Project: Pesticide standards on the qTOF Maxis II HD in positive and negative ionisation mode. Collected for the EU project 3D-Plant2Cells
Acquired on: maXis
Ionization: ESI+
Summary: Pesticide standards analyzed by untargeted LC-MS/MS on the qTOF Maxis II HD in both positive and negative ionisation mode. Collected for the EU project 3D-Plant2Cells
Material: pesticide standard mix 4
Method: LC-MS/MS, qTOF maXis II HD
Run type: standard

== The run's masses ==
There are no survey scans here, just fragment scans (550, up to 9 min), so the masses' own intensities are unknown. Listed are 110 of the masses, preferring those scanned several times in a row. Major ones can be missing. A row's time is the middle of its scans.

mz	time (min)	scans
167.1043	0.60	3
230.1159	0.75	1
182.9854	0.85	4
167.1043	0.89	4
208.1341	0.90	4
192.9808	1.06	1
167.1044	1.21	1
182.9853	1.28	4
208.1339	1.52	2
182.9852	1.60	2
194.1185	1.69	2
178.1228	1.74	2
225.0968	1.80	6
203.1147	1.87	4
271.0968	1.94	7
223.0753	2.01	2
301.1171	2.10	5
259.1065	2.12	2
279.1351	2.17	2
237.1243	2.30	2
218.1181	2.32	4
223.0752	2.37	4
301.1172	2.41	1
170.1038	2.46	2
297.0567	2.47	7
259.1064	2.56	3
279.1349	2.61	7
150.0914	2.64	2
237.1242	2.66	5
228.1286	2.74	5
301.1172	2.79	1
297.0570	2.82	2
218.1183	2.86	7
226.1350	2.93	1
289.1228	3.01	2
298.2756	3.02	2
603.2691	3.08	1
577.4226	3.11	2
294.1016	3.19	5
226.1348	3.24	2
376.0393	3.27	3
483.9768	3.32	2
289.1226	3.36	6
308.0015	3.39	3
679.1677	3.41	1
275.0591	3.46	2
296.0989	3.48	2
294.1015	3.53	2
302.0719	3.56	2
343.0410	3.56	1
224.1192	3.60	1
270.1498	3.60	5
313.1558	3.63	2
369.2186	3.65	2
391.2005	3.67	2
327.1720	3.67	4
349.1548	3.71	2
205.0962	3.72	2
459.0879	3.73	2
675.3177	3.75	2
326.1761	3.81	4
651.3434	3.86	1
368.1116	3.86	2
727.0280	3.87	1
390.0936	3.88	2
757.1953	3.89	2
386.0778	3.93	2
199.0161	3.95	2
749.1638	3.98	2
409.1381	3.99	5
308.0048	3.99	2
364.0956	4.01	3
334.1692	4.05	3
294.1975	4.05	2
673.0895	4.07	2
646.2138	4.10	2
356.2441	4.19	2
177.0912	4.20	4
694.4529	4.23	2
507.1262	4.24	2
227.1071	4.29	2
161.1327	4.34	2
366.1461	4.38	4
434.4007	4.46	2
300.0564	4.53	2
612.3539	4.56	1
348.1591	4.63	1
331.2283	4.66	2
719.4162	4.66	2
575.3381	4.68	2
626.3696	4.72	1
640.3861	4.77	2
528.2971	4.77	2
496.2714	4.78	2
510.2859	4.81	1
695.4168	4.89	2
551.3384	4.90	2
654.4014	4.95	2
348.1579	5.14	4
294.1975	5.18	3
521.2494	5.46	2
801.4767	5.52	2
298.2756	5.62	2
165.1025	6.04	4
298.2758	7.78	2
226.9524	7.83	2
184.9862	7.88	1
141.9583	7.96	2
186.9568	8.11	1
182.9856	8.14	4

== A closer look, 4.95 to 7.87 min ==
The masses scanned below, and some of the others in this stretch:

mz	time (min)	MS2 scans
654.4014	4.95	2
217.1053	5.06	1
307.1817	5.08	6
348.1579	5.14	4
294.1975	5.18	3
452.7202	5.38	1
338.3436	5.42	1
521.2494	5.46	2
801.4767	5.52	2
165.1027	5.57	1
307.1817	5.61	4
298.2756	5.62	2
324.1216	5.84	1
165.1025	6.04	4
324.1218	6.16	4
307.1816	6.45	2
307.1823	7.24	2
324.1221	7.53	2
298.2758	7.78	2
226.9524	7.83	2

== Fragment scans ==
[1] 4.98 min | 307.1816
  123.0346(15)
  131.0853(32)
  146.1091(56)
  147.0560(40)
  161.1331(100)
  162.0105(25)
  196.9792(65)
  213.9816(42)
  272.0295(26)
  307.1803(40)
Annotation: Ion formula C20H23N2O+; adduct and structure open. (p = 1.00). Likely class: Diazanaphthalenes.
Peak formulas, by exact mass: 131.0853 C10H11+; 146.1091 C11H14+•; 147.0560 C8H7N2O+; 161.1331 C12H17+; 307.1803 precursor

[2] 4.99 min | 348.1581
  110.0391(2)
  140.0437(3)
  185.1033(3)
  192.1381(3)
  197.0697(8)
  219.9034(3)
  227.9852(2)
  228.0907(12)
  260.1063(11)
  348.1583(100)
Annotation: Tentative composition C20H23NNaO3+.

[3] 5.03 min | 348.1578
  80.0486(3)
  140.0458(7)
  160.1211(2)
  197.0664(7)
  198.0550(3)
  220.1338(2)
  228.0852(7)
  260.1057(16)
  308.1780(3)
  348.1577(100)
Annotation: Ion C20H23NNaO3+, likely [M+Na]+ of C20H23NO3; structure open.

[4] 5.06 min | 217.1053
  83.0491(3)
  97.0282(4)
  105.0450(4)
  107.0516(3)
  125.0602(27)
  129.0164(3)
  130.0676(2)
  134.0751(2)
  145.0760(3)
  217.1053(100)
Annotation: Small ions: 105.0450 C6H5N2+, 97.0282 C5H5O2+, 83.0491 C5H7O+. Formula: undetermined. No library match.

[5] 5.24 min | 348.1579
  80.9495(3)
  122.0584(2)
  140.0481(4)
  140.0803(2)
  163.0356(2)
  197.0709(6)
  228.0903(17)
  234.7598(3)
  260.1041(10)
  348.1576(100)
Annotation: Tentative composition C20H23NNaO3+.

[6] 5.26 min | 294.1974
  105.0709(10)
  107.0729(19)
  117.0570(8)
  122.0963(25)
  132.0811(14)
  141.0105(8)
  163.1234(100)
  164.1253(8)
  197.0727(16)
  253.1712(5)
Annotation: Level 2: Amitraz | C19H23N3 | [M+H]+ | Cc1ccc(N=CN(C)C=Nc2ccc(C)cc2C)c(C)c1. Compound class: Benzenoids > Benzene and substituted derivatives.
Peak formulas, by exact mass: 105.0709 C8H9+ from *c1ccc(C)cc1C; 107.0729 C7H9N+•; 122.0963 C8H12N+; 132.0811 C9H10N+ from *C=Nc1ccc(C)cc1C; 163.1234 C10H15N2+ from *N(C)C=Nc1ccc(C)cc1C; 253.1712 C17H21N2+

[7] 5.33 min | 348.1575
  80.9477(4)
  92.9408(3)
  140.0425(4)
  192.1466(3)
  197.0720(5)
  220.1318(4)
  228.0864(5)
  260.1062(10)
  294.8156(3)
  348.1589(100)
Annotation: Tentative composition C20H23NNaO3+. A better scan would help confirm this.

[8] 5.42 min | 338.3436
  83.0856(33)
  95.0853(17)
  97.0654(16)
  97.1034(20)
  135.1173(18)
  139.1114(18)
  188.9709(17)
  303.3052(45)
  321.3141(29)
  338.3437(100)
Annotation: A weak lead: FA 22:1 amide, C22H43NO, [M+H]+.

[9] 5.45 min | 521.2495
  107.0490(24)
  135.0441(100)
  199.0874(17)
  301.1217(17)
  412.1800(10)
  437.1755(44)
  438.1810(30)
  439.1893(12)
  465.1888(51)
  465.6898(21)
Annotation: Small ions: 107.0490 C7H7O+. Formula: undetermined. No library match.

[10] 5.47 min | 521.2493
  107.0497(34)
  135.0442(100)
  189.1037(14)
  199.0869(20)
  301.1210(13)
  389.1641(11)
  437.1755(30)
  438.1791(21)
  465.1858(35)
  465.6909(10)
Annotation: Losses from the precursor: C4H8 to 465.1858. Small ions: 107.0497 C7H7O+. Formula: undetermined. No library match.

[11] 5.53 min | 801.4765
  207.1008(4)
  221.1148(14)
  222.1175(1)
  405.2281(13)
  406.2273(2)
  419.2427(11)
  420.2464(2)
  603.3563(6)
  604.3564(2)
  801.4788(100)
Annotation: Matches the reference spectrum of Trinactin. Formula C43H70O12, ion [M+Na]+, structure CCC1CC2CCC(O2)C(C)C(=O)OC(CC)CC2CCC(O2)C(C)C(=O)OC(CC)CC2CCC(O2)C(C)C(=O)OC(C)CC2CCC(O2)C(C)C(=O)O1. No standard was run, so an isomer is possible.
Peak formulas, by exact mass: 221.1148 C11H18NaO3+; 405.2281 C23H33O6+; 603.3563 C34H51O9+; 801.4788 precursor

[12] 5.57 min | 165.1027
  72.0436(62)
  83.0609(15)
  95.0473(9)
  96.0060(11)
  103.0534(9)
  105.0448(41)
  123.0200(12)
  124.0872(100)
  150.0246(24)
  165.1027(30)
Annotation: Tentative composition C9H13N2O+.

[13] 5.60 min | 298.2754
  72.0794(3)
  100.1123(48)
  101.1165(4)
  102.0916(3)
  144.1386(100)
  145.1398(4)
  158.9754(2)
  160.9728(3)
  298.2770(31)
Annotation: Spiroxamine, CCCN(CC)CC1COC2(CCC(C(C)(C)C)CC2)O1 or a close isomer (C18H35NO2, [M+H]+). (p = 0.92).
Chance of each structure for C18H35NO2 [M+H]+: Spiroxamine, CCCN(CC)CC1COC2(CCC(C(C)(C)C)CC2)O1: 0.46; none of these: 0.54
Peak formulas, by exact mass: 100.1123 C6H14N+; 144.1386 C8H18NO+; 298.2770 precursor

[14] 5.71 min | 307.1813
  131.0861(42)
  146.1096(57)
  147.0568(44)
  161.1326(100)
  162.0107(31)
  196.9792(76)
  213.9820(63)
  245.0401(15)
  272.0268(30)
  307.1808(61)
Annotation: Ion formula C20H23N2O+; adduct and structure open.

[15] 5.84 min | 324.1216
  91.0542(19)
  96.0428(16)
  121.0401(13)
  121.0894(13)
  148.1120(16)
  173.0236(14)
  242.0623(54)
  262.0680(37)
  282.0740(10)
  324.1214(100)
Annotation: Tentative composition C17H17F3NO2+.

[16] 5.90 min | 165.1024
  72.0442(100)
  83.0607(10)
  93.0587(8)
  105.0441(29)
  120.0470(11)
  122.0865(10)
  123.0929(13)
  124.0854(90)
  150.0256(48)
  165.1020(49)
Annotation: [M+H]+ of C9H12N2O; a weak lead is Fenuron, CN(C)C(=O)Nc1ccccc1 or something close to it.

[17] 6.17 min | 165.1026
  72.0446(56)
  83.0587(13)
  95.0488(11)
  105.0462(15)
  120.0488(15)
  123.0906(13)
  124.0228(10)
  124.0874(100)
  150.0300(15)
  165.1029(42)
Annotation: Tentative composition C9H13N2O+. A better scan would help confirm this.

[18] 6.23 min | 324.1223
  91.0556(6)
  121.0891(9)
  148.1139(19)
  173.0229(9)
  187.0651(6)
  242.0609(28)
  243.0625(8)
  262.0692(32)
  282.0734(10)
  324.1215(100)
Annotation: Ion C17H19NNaO4+, likely [M+Na]+ of C17H19NO4; structure open.

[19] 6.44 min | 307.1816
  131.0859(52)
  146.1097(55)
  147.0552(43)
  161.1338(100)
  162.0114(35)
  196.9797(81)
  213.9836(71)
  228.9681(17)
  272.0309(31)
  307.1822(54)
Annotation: Ion formula C20H23N2O+; adduct and structure open. (p = 1.00).
Peak formulas, by exact mass: 131.0859 C10H11+; 146.1097 C11H14+•; 147.0552 C8H7N2O+; 161.1338 C12H17+; 307.1822 precursor

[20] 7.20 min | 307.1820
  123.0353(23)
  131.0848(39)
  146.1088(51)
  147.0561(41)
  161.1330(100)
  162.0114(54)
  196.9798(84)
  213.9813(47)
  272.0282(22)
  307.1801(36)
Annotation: Ion formula C20H23N2O+; adduct and structure open.

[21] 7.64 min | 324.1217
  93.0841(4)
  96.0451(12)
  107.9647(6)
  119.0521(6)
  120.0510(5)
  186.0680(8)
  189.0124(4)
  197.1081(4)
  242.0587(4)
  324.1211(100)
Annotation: Small ions: 96.0451 C5H6NO+. Formula: undetermined. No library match.

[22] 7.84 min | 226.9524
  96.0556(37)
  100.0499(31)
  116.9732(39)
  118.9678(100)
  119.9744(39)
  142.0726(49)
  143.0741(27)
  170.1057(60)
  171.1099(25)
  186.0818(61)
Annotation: Likely salt cluster ion. A better scan would help confirm this. (p = 0.78)

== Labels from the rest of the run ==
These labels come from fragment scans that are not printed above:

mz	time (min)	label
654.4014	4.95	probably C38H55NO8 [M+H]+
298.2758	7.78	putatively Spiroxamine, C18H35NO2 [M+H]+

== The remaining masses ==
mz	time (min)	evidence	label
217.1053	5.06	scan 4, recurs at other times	unknown (perhaps background, or a peak's tail)
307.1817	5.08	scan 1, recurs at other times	C20H23N2O+ (perhaps background, or a peak's tail)
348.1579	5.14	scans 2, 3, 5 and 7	probably C20H23NO3 [M+Na]+
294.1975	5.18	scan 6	putatively Amitraz, C19H23N3 [M+H]+
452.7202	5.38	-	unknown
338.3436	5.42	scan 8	tentatively FA 22:1 amide, C22H43NO [M+H]+, usually a lab contaminant
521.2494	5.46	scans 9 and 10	unknown
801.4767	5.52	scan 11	putatively Trinactin, C43H70O12 [M+Na]+
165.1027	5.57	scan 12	tentatively C9H13N2O+
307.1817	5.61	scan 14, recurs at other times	probably C20H23N2O+ (perhaps background, or a peak's tail)
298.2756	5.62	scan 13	Spiroxamine or an isomer, C18H35NO2 [M+H]+
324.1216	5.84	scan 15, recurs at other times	tentatively C17H17F3NO2+ (perhaps background, or a peak's tail)
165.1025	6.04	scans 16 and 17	tentatively Fenuron or an isomer, C9H12N2O [M+H]+
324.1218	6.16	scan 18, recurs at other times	probably C17H19NO4 [M+Na]+ (perhaps background, or a peak's tail)
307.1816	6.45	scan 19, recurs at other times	C20H23N2O+ (perhaps background, or a peak's tail)
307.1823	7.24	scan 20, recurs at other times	probably C20H23N2O+ (perhaps background, or a peak's tail)
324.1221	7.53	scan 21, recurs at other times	unknown (perhaps background, or a peak's tail)
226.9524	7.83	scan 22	probably a salt cluster ion